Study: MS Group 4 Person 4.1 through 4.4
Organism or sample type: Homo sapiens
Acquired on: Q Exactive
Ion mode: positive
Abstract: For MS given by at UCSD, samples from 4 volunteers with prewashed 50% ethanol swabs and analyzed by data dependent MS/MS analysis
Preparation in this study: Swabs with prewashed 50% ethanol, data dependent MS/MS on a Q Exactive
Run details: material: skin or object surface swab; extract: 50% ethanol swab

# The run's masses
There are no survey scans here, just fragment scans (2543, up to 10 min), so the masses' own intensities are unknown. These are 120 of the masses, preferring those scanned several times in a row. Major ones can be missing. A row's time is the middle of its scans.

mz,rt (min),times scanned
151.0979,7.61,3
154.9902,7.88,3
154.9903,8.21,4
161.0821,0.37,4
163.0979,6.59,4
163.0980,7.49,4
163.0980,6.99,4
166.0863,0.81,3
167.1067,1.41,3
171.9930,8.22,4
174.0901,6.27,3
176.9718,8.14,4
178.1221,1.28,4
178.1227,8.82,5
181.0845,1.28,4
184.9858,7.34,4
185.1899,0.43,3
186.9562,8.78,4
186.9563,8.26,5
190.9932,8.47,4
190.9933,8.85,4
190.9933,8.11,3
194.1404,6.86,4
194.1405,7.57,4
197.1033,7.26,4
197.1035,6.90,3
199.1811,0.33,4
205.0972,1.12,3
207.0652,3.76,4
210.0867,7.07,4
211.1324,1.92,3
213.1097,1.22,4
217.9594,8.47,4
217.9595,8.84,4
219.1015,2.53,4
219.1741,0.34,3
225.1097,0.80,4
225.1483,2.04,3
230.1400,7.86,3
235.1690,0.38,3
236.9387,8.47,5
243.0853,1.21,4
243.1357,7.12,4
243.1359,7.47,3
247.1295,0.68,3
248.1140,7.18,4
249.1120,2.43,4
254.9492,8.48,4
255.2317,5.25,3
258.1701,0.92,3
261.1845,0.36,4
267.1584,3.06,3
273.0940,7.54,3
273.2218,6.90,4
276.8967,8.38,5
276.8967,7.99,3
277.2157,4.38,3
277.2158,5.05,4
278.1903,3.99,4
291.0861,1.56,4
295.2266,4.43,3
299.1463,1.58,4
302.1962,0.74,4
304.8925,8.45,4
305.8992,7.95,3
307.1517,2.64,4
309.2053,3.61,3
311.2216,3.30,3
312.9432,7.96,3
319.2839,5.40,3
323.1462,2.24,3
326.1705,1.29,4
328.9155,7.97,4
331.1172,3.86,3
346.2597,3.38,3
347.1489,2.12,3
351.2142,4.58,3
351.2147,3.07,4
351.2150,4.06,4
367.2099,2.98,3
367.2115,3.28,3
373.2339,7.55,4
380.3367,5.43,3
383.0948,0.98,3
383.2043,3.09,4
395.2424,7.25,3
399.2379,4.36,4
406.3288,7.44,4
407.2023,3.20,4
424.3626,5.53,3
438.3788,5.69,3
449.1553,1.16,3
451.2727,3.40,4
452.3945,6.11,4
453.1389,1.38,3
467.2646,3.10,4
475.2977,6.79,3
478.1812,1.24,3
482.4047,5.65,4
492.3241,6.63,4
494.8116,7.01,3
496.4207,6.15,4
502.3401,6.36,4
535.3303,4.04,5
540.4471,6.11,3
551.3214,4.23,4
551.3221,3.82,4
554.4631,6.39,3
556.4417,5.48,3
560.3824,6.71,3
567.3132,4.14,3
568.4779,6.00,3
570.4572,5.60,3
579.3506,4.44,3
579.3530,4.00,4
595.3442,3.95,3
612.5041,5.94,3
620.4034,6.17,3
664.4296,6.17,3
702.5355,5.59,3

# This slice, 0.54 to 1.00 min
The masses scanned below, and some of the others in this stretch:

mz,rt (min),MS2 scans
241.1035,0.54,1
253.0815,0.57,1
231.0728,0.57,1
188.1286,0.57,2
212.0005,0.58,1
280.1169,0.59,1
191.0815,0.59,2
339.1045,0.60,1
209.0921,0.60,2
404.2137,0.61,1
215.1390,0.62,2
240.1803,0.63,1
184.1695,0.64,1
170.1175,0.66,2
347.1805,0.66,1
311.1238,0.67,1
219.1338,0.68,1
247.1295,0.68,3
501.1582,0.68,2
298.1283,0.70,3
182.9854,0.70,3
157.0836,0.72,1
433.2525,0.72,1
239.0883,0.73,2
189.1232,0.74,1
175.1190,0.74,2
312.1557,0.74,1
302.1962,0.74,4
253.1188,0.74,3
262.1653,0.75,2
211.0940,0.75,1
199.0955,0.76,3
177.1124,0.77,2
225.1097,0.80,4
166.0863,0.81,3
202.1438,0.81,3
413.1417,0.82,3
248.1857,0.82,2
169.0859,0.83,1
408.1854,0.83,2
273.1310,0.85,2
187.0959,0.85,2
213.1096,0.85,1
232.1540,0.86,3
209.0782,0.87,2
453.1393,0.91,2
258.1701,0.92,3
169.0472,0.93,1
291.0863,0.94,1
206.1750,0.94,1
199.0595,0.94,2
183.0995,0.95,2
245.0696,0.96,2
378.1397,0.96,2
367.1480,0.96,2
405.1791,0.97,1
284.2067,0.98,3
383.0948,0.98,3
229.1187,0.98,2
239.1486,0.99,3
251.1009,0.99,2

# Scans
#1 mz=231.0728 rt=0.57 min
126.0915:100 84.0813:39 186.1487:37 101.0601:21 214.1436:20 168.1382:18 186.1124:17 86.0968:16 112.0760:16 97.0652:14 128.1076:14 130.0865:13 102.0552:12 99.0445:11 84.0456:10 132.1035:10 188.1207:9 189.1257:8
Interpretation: Fragments with one fitting formula: 112.0760 C6H10NO+, 102.0552 C4H8NO2+, 101.0601 C5H9O2+, 99.0445 C5H7O2+, 97.0652 C6H9O+, 84.0813 C5H10N+. Formula: undetermined. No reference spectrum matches.

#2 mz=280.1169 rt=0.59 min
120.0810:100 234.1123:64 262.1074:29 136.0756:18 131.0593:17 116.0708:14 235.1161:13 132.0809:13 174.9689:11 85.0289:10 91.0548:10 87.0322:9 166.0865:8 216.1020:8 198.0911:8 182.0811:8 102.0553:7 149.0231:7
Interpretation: Tentative composition C14H18NO5+.
Annotated peaks: m/z 85.0289 C4H5O2+ (C10H13NO3 lost); m/z 91.0548 C7H7+ (C7H11NO5 lost); m/z 102.0553 C4H8NO2+ (C10H10O3 lost); m/z 116.0708 C5H10NO2+ (C9H8O3 lost); m/z 120.0810 C8H10N+ (C6H8O5 lost); m/z 132.0809 C9H10N+ (C5H8O5 lost); m/z 136.0756 C8H10NO+ (C6H8O4 lost); m/z 149.0231 C8H5O3+ (C6H13NO2 lost); m/z 166.0865 C9H12NO2+ (C5H6O3 lost); m/z 182.0811 C9H12NO3+ (C5H6O2 lost); m/z 198.0911 C13H12NO+; m/z 216.1020 C13H14NO2+ (CH2O2 + H2O lost); m/z 234.1123 C13H16NO3+ (CH2O2 lost); m/z 262.1074 C14H16NO4+ (H2O lost)

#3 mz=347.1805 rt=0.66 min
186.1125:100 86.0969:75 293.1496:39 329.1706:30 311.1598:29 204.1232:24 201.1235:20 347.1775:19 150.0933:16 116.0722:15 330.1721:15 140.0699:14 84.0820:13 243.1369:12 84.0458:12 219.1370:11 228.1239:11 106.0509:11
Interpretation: C15H27N2O7+; most likely C15H26N2O7 as [M+H]+. No structure assigned.
Annotated peaks: m/z 86.0969 C5H12N+; m/z 106.0509 C3H8NO3+; m/z 140.0699 C7H10NO2+; m/z 186.1125 C9H16NO3+ (C6H11NO4 lost); m/z 201.1235 C9H17N2O3+ (C6H10O4 lost); m/z 204.1232 C9H18NO4+ (C6H9NO3 lost); m/z 228.1239 C11H18NO4+ (C4H9NO3 lost); m/z 293.1496 C15H21N2O4+ (3 H2O lost); m/z 311.1598 C15H23N2O5+ (2 H2O lost); m/z 329.1706 C15H25N2O6+ (H2O lost); m/z 347.1775 C15H27N2O7+ precursor

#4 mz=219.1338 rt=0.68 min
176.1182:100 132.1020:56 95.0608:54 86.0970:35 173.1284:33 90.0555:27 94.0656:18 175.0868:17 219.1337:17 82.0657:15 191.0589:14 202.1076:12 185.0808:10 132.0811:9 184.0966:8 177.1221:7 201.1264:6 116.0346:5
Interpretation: The ion is C9H19N2O4+. Likely class: Carboxylic acids and derivatives.
Annotated peaks: m/z 82.0657 C5H8N+ (C4H11NO4 lost); m/z 86.0970 C5H12N+ (C4H7NO4 lost); m/z 90.0555 C3H8NO2+ (C6H11NO2 lost); m/z 94.0656 C6H8N+; m/z 95.0608 C5H7N2+; m/z 116.0346 C4H6NO3+ (C5H13NO lost); m/z 132.1020 C6H14NO2+ (C3H5NO2 lost); m/z 173.1284 C8H17N2O2+ (CH2O2 lost); m/z 184.0966 C9H14NO3+ (H2O + NH3 lost); m/z 202.1076 C9H16NO4+ (NH3 lost); m/z 219.1337 C9H19N2O4+ precursor

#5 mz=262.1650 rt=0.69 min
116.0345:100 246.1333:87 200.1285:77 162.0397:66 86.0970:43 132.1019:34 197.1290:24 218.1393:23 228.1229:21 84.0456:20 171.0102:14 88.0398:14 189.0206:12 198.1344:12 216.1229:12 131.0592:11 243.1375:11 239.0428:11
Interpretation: Neutral losses: C2H6O to 216.1229. Formula candidates: C12H24NO5+ 0.67. If C12H24NO5+: peaks explained: 246.1333 C11H20NO5+, 228.1229 C11H18NO4+, 218.1393 C10H20NO4+, 216.1229 C10H18NO4+, 200.1285 C10H18NO3+, 162.0397 C5H8NO5+, 132.1019 C6H14NO2+, 116.0345 C4H6NO3+, 88.0398 C3H6NO2+, 86.0970 C5H12N+. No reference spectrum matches.

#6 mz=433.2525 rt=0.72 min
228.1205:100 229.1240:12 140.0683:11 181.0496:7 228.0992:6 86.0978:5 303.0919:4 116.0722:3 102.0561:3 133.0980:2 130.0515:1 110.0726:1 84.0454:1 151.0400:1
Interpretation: Likely Dexpanthenol, CC(C)(CO)C(O)C(=O)NCCCO (C9H19NO4, [2M+Na]+). Likely class: Fatty Acyls. Another ion of the same compound would help confirm this.
Annotated peaks: m/z 140.0683 C5H11NNaO2+; m/z 181.0496 C9H9O4+; m/z 228.1205 C9H19NNaO4+

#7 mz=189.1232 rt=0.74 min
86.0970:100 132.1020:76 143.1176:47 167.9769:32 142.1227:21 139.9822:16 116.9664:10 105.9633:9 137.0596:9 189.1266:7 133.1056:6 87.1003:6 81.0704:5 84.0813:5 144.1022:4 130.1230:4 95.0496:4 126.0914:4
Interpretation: C8H17N2O3+; most likely C8H16N2O3 as [M+H]+. No structure assigned. Likely class: Carboxylic acids and derivatives.
Possible structures for C8H16N2O3 [M+H]+ (probability): Gly-Leu, CC(C)CC(NC(=O)CN)C(=O)O, p=0.35; Gly-Ile, CCC(C)C(NC(=O)CN)C(=O)O, p=0.08; other, p=0.57
Annotated peaks: m/z 81.0704 C6H9+ (C2H8N2O3 lost); m/z 84.0813 C5H10N+ (C3H7NO3 lost); m/z 86.0970 C5H12N+ (C3H5NO3 lost); m/z 95.0496 C6H7O+; m/z 130.1230 C7H16NO+ (CHNO2 lost); m/z 132.1020 C6H14NO2+ (C2H3NO lost); m/z 143.1176 C7H15N2O+ (CH2O2 lost); m/z 144.1022 C7H14NO2+ (CH3NO lost)

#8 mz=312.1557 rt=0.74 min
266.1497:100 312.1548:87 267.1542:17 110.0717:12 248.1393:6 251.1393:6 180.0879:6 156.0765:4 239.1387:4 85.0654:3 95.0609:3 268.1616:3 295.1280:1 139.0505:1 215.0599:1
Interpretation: C14H22N3O5+; most likely C14H21N3O5 as [M+H]+. No structure assigned. Likely class: Carboxylic acids and derivatives.
Possible structures for C14H21N3O5 [M+H]+ (probability): O=C(O)CCCCCCC(=O)NC(Cc1cnc[nH]1)C(=O)O (in silico), p=0.16; other, p=0.84
Annotated peaks: m/z 110.0717 C5H8N3+; m/z 248.1393 C13H18N3O2+ (CH2O2 + H2O lost); m/z 251.1393 C13H19N2O3+ (CH3NO2 lost); m/z 266.1497 C13H20N3O3+ (CH2O2 lost); m/z 312.1548 C14H22N3O5+ precursor

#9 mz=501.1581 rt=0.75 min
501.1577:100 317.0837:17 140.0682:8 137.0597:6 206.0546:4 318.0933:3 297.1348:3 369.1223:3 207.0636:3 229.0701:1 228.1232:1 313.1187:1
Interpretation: [M+Na]+ of C20H30O13; a weak lead is COc1cc(OC)c(OC2OC(COC3OCC(O)(CO)C3O)C(O)C(O)C2O)c(OC)c1 or something close to it. Likely class: Organooxygen compounds.
Annotated peaks: m/z 137.0597 C8H9O2+; m/z 206.0546 C9H11NaO4+•; m/z 207.0636 C9H12NaO4+; m/z 229.0701 C10H13O6+; m/z 317.0837 C11H18NaO9+ (C9H12O4 lost); m/z 501.1577 C20H30NaO13+ precursor

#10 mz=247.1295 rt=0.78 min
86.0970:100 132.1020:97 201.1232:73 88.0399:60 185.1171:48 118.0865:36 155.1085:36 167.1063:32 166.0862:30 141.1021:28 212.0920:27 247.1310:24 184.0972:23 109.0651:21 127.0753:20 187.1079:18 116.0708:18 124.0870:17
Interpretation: C10H19N2O5+; most likely C10H18N2O5 as [M+H]+. No structure assigned. Likely class: Carboxylic acids and derivatives.
Annotated peaks: m/z 86.0970 C5H12N+ (C5H7NO5 lost); m/z 88.0399 C3H6NO2+ (C7H13NO3 lost); m/z 109.0651 C7H9O+ (C3H10N2O4 lost); m/z 116.0708 C5H10NO2+ (C5H9NO3 lost); m/z 118.0865 C5H12NO2+ (C5H7NO3 lost); m/z 127.0753 C7H11O2+ (C3H8N2O3 lost); m/z 132.1020 C6H14NO2+ (C4H5NO3 lost); m/z 141.1021 C7H13N2O+ (C3H6O4 lost); m/z 166.0862 C9H12NO2+; m/z 184.0972 C9H14NO3+ (CH5NO2 lost); m/z 187.1079 C8H15N2O3+ (C2H4O2 lost); m/z 201.1232 C9H17N2O3+ (CH2O2 lost); m/z 212.0920 C10H14NO4+ (H2O + NH3 lost); m/z 247.1310 C10H19N2O5+ precursor

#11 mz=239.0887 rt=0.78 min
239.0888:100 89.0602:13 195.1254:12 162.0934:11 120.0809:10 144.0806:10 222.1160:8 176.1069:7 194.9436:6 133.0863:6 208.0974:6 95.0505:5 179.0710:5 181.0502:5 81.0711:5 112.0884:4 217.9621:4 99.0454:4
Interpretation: Fragments with one fitting formula: 144.0806 C10H10N+, 133.0863 C6H13O3+, 120.0809 C8H10N+, 89.0602 C4H9O2+. Formula: undetermined. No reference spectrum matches.

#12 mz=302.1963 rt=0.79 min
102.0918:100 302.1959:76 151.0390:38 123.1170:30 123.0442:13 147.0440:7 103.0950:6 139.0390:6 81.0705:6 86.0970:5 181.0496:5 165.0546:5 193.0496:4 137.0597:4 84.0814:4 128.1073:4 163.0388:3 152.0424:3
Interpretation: Likely CC1(C)CC(OC(=O)CCC(=O)O)CC(C)(C)N1CCO (C15H27NO5, [M+H]+).
Possible structures for C15H27NO5 [M+H]+ (probability): CC1(C)CC(OC(=O)CCC(=O)O)CC(C)(C)N1CCO, p=0.71; other, p=0.29
Annotated peaks: m/z 81.0705 C6H9+; m/z 86.0970 C5H12N+; m/z 102.0918 C5H12NO+; m/z 123.0442 C7H7O2+; m/z 123.1170 C9H15+ (C6H13NO5 lost); m/z 139.0390 C7H7O3+; m/z 147.0440 C9H7O2+; m/z 151.0390 C8H7O3+; m/z 165.0546 C9H9O3+; m/z 302.1959 C15H28NO5+ precursor

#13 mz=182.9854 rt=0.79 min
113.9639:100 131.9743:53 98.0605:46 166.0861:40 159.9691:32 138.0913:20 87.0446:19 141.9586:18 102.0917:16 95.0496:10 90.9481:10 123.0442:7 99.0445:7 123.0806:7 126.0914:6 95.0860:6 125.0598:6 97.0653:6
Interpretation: Reads as iron adduct ion (FeC5H7N2O2+). This scan alone may not settle the call.

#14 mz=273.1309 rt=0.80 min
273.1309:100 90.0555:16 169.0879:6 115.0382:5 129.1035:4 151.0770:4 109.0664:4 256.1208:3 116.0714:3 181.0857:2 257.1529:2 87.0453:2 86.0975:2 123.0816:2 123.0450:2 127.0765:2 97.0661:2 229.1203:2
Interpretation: Fragments with one fitting formula: 90.0555 C3H8NO2+. Formula: undetermined. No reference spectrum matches.

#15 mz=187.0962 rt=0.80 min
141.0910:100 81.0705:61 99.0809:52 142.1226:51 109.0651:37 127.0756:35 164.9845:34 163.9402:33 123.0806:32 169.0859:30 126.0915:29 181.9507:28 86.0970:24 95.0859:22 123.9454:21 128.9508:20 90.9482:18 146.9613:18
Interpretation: Neutral losses: H2O to 169.0859, CH2O2 to 141.0910, C2H4O2 to 127.0756, CH2O2 + H2O to 123.0806. Fragments with one fitting formula: 141.0910 C8H13O2+, 127.0756 C7H11O2+, 126.0915 C7H12NO+, 123.0806 C8H11O+, 109.0651 C7H9O+, 99.0809 C6H11O+, 95.0859 C7H11+, 81.0705 C6H9+. Formula: undetermined. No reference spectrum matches.

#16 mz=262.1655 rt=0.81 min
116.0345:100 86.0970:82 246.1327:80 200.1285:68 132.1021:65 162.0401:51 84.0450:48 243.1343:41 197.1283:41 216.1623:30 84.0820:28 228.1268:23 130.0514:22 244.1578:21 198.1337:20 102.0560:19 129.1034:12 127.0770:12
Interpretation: Fragments with one fitting formula: 132.1021 C6H14NO2+, 116.0345 C4H6NO3+, 86.0970 C5H12N+, 84.0450 C4H6NO+. Formula: undetermined. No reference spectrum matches.

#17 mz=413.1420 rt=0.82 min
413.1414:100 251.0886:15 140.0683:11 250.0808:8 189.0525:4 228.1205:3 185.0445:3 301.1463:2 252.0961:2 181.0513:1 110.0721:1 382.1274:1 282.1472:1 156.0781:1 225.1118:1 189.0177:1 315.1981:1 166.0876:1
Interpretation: C17H26NaO10+; most likely C17H26O10 as [M+Na]+. No structure assigned.
Possible structures for C17H26O10 [M+Na]+ (probability): COc1cc(CC(O)CO)cc(OC)c1OC1OC(CO)C(O)C(O)C1O, p=0.48; other, p=0.52
Annotated peaks: m/z 185.0445 C8H9O5+; m/z 189.0525 C9H10NaO3+; m/z 225.1118 C12H17O4+ (C5H9NaO6 lost); m/z 250.0808 C11H15NaO5+•; m/z 251.0886 C11H16NaO5+ (C6H10O5 lost); m/z 413.1414 C17H26NaO10+ precursor

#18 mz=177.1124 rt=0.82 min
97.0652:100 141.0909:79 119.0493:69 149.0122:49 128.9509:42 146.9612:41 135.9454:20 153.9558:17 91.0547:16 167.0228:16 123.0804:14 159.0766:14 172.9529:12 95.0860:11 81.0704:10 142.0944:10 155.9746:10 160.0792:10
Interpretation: Tentative composition C8H17O4+. This scan alone may not settle the call. Much of the strong signal is not assigned to this ion.

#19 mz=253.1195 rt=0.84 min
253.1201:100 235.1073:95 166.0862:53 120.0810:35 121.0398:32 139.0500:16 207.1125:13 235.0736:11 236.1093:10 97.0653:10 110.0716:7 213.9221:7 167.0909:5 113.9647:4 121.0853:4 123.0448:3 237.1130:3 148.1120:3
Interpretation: C12H17N2O4+; most likely C12H16N2O4 as [M+H]+. No structure assigned.
Annotated peaks: m/z 97.0653 C6H9O+ (C6H8N2O3 lost); m/z 120.0810 C8H10N+ (C4H7NO4 lost); m/z 121.0398 C6H5N2O+ (C6H12O3 lost); m/z 139.0500 C6H7N2O2+ (C6H10O2 lost); m/z 166.0862 C9H12NO2+ (C3H5NO2 lost); m/z 207.1125 C11H15N2O2+ (CH2O2 lost); m/z 235.1073 C12H15N2O3+ (H2O lost); m/z 253.1201 C12H17N2O4+ precursor

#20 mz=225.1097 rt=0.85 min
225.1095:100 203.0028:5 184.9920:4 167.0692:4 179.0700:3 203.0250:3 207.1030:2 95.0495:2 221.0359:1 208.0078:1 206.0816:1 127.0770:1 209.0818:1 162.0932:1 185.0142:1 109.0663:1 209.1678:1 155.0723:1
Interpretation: Tentative composition C10H18NaO4+.

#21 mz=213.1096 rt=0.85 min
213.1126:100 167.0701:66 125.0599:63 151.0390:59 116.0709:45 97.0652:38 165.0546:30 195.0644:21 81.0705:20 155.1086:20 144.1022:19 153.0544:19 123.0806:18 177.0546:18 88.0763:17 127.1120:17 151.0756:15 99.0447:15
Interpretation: Fragments with one fitting formula: 144.1022 C7H14NO2+, 127.1120 C8H15O+. Formula: undetermined. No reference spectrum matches.

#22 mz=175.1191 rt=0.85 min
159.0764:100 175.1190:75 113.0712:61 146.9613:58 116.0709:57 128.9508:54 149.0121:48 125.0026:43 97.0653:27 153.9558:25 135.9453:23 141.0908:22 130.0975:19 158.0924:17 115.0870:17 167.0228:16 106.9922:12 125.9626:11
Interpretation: Tentative composition C6H15N4O2+. This scan alone may not settle the call. Much of the strong signal is not assigned to this ion.

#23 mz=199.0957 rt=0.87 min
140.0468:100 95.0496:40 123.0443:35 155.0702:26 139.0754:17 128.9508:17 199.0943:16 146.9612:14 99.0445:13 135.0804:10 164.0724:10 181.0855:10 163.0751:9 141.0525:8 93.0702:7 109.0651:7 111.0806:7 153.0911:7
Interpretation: Tentative composition C10H15O4+. This scan alone may not settle the call.
Annotated peaks: m/z 93.0702 C7H9+ (C3H6O4 lost); m/z 95.0496 C6H7O+ (C4H8O3 lost); m/z 99.0445 C5H7O2+ (C5H8O2 lost); m/z 109.0651 C7H9O+ (C3H6O3 lost); m/z 111.0806 C7H11O+ (C3H4O3 lost); m/z 123.0443 C7H7O2+ (C3H8O2 lost); m/z 135.0804 C9H11O+ (CH2O2 + H2O lost); m/z 139.0754 C8H11O2+ (C2H4O2 lost); m/z 140.0468 C7H8O3+•; m/z 153.0911 C9H13O2+ (CH2O2 lost); m/z 155.0702 C8H11O3+ (C2H4O lost); m/z 163.0751 C10H11O2+ (2 H2O lost); m/z 181.0855 C10H13O3+ (H2O lost); m/z 199.0943 C10H15O4+ precursor

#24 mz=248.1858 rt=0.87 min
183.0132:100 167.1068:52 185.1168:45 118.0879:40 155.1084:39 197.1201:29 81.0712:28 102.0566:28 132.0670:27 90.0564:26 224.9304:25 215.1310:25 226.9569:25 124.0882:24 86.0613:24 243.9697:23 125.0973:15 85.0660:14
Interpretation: Tentative composition C12H26NO4+. This scan alone may not settle the call. Much of the strong signal is not assigned to this ion.

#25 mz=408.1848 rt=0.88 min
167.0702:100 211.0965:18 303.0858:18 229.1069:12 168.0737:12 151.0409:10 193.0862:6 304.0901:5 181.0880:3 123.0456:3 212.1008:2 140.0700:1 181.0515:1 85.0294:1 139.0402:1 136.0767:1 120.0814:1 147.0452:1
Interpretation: Appears at about the same time as scan 17, and the two masses fit one molecule, C17H26O10, as [M+Na]+ there and [M+NH4]+ here. [M+NH4]+ of C17H26O10; a weak lead is COc1cc(CC(O)CO)cc(OC)c1OC1OC(CO)C(O)C(O)C1O or something close to it.
Annotated peaks: m/z 167.0702 C9H11O3+; m/z 193.0862 C11H13O3+; m/z 211.0965 C11H15O4+ (C6H15NO6 lost); m/z 229.1069 C11H17O5+ (C6H13NO5 lost)

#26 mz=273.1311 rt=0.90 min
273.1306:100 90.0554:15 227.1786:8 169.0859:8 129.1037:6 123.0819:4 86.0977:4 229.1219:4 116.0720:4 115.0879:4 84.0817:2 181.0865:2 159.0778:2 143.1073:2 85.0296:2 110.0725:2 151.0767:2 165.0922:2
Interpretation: Fragments with one fitting formula: 143.1073 C8H15O2+, 90.0554 C3H8NO2+. Formula: undetermined. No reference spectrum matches.

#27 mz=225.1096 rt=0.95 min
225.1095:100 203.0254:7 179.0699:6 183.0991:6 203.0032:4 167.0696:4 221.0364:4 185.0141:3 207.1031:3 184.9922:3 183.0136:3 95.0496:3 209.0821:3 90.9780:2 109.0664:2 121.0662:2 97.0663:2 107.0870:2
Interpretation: Tentative composition C10H18NaO4+.

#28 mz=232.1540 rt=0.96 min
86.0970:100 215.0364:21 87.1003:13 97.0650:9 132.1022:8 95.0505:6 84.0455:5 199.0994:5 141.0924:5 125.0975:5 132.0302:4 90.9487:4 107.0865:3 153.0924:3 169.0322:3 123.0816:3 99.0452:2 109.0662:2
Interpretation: The ion is C11H22NO4+. Likely class: Carboxylic acids and derivatives.
Annotated peaks: m/z 86.0970 C5H12N+ (C6H10O4 lost); m/z 97.0650 C6H9O+ (C5H13NO3 lost); m/z 132.0302 C4H6NO4+ (C7H16 lost); m/z 132.1022 C6H14NO2+ (C5H8O2 lost)

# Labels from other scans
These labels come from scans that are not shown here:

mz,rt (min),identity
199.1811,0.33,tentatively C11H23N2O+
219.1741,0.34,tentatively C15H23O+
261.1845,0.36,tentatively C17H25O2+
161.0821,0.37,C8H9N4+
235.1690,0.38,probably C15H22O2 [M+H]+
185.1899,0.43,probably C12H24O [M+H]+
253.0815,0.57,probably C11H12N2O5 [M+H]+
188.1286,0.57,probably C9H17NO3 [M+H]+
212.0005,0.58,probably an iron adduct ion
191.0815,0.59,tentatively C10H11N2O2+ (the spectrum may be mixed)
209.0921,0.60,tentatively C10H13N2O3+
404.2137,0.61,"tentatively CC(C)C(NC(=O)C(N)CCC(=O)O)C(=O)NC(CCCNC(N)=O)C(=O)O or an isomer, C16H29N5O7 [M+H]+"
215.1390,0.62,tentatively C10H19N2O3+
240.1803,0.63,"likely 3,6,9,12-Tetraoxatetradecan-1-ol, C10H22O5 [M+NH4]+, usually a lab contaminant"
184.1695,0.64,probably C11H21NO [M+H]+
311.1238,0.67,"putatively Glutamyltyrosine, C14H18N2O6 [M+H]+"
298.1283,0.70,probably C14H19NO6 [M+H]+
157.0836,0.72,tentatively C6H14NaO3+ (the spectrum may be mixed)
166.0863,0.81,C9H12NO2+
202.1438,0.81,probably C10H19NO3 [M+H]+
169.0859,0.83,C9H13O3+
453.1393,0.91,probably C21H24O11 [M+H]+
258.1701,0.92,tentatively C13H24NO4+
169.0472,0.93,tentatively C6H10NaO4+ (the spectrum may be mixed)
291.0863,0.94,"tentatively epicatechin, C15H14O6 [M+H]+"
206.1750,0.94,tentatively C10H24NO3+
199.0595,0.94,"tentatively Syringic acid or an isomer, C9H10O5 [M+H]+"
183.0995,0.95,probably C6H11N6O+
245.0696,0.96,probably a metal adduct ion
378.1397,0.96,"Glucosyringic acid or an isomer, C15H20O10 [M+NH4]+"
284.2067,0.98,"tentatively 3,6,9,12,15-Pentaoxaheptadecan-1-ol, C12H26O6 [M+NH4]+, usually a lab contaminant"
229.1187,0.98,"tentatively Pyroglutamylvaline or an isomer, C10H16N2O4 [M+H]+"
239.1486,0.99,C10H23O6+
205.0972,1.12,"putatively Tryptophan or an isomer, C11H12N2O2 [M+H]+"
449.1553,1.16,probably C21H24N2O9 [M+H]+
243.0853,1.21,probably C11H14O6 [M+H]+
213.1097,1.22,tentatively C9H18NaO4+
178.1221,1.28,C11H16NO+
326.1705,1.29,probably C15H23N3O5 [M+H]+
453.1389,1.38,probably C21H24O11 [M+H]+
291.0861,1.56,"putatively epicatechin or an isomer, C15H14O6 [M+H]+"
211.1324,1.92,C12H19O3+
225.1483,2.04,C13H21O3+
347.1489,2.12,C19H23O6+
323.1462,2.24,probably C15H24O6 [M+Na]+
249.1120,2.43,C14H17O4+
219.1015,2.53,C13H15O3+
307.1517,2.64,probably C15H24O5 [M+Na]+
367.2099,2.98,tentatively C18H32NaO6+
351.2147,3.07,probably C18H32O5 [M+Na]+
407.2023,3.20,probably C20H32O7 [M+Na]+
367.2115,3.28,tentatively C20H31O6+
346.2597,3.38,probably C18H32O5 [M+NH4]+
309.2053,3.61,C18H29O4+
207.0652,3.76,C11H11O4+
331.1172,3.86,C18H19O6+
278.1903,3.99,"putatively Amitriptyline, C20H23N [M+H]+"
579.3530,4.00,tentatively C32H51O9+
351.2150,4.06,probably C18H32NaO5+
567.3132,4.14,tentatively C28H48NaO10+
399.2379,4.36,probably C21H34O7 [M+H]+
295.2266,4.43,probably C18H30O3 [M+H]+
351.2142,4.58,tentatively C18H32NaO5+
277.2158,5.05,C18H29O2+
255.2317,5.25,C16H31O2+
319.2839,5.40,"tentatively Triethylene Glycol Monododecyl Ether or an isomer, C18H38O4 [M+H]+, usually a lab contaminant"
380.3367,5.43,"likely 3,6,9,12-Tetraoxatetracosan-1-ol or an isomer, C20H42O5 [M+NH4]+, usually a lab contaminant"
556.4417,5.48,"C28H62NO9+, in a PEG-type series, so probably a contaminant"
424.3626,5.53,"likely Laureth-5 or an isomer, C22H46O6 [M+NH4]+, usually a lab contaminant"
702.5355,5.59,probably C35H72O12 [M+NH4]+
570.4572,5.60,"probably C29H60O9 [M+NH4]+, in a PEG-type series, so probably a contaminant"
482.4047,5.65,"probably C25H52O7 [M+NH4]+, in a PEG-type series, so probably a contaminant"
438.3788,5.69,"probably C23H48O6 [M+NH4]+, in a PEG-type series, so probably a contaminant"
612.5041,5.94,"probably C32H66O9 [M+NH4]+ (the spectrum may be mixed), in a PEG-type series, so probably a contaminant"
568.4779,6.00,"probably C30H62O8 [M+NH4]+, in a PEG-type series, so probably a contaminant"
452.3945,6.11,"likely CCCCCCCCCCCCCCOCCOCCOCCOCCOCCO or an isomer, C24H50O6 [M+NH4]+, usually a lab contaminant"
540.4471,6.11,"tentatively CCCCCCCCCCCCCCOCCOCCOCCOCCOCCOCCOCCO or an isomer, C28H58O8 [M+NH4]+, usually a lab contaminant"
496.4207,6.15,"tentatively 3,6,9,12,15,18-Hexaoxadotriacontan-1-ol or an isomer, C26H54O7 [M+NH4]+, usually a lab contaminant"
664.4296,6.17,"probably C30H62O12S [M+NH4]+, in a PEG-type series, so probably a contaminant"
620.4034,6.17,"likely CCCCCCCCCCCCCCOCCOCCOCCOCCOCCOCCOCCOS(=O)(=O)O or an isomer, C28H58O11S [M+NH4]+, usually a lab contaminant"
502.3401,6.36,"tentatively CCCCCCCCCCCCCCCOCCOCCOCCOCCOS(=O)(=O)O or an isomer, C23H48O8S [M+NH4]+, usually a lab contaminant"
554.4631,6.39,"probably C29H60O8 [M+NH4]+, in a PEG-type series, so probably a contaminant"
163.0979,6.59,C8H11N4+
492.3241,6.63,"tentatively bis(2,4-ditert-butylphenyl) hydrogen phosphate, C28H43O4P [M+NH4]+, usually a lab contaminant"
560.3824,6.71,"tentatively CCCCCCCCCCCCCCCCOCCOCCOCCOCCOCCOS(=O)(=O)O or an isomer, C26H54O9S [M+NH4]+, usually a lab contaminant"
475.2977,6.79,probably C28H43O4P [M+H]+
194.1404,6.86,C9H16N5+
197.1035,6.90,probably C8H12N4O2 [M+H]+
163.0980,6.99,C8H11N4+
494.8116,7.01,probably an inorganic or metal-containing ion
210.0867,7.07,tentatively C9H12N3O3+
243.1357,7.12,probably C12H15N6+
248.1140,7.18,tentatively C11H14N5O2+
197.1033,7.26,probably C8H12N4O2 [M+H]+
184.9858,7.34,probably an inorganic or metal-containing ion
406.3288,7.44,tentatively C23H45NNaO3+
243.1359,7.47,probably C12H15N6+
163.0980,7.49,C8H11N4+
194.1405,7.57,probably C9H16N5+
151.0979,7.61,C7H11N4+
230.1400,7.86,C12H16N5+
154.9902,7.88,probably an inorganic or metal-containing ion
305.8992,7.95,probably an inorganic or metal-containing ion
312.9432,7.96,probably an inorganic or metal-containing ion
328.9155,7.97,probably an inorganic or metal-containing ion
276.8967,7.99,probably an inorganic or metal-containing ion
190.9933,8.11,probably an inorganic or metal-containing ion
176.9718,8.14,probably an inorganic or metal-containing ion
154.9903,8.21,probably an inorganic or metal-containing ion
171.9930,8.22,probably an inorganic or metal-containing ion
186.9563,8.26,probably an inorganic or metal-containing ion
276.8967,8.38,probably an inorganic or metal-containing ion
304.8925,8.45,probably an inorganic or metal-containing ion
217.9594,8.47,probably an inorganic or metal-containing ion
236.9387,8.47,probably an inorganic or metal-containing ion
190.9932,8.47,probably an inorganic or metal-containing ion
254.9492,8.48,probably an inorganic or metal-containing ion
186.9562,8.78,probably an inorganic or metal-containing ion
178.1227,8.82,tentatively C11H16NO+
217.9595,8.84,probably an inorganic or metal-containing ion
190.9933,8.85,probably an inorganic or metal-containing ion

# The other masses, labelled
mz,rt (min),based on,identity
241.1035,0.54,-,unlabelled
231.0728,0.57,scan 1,unlabelled
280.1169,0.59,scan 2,tentatively C14H18NO5+
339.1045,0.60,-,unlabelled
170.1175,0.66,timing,probably [M+H-2H2O]+ of the molecule that gives 433.2525 (likely Dexpanthenol)
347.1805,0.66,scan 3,probably C15H26N2O7 [M+H]+
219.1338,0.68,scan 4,C9H19N2O4+
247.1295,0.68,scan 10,probably C10H18N2O5 [M+H]+
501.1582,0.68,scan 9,"tentatively COc1cc(OC)c(OC2OC(COC3OCC(O)(CO)C3O)C(O)C(O)C2O)c(OC)c1 or an isomer, C20H30O13 [M+Na]+"
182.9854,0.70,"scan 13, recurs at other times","probably an iron adduct ion (perhaps background, or a peak's tail)"
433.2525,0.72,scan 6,"likely Dexpanthenol, C9H19NO4 [2M+Na]+"
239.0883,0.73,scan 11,unlabelled
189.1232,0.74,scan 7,probably C8H16N2O3 [M+H]+
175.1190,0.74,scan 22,tentatively C6H15N4O2+ (the spectrum may be mixed)
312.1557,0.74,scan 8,probably C14H21N3O5 [M+H]+
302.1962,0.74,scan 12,"likely CC1(C)CC(OC(=O)CCC(=O)O)CC(C)(C)N1CCO, C15H27NO5 [M+H]+, usually a lab contaminant"
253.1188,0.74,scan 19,probably C12H16N2O4 [M+H]+
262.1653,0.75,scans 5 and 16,unlabelled
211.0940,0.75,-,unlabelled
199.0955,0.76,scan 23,tentatively C10H15O4+
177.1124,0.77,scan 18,tentatively C8H17O4+ (the spectrum may be mixed)
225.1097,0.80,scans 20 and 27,tentatively C10H18NaO4+
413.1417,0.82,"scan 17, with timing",probably [M+Na]+ of the molecule that gives 408.1854 (tentatively COc1cc(CC(O)CO)cc(OC)c1OC1OC(CO)C(O)C(O)C1O or an isomer)
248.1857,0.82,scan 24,tentatively C12H26NO4+ (the spectrum may be mixed)
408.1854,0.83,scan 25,"tentatively COc1cc(CC(O)CO)cc(OC)c1OC1OC(CO)C(O)C(O)C1O or an isomer, C17H26O10 [M+NH4]+"
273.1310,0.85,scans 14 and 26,unlabelled
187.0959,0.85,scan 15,unlabelled
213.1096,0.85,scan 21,unlabelled
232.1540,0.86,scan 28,C11H22NO4+
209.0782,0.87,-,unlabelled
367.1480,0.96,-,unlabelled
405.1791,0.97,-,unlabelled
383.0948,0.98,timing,probably [M+Na]+ of the molecule that gives 378.1397 (Glucosyringic acid or an isomer)
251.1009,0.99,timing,probably [M+Na]+ of the molecule that gives 229.1187 (tentatively Pyroglutamylvaline or an isomer)
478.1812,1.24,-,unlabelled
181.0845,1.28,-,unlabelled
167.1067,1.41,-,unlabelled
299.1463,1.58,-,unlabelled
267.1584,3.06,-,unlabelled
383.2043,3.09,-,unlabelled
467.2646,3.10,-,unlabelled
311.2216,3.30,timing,probably [M+H-H2O]+ of the molecule that gives 346.2597 (C18H32O5)
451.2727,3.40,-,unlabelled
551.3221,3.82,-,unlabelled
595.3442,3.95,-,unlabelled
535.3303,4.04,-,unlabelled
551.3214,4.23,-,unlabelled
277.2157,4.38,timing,probably [M+H-H2O]+ of the molecule that gives 295.2266 (C18H30O3)
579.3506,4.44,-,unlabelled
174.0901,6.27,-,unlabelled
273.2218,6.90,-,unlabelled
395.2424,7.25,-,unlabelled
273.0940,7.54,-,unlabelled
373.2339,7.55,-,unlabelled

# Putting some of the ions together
- At 0.72 min, 2 masses probably come from one molecule, likely Dexpanthenol (C9H19NO4): 433.2525 [2M+Na]+ and 170.1175 [M+H-2H2O]+.
- At 0.83 min, 2 masses probably come from one molecule, tentatively COc1cc(CC(O)CO)cc(OC)c1OC1OC(CO)C(O)C(O)C1O or an isomer (C17H26O10): 408.1854 [M+NH4]+ and 413.1417 [M+Na]+.
- At 0.96 min, 2 masses probably come from one molecule, Glucosyringic acid or an isomer (C15H20O10): 378.1397 [M+NH4]+ and 383.0948 [M+Na]+.
- At 0.98 min, 2 masses probably come from one molecule, tentatively Pyroglutamylvaline or an isomer (C10H16N2O4): 229.1187 [M+H]+ and 251.1009 [M+Na]+.
- At 3.38 min, 2 masses probably come from one molecule, C18H32O5: 346.2597 [M+NH4]+ and 311.2216 [M+H-H2O]+.
- At 4.43 min, 2 masses probably come from one molecule, C18H30O3: 295.2266 [M+H]+ and 277.2157 [M+H-H2O]+.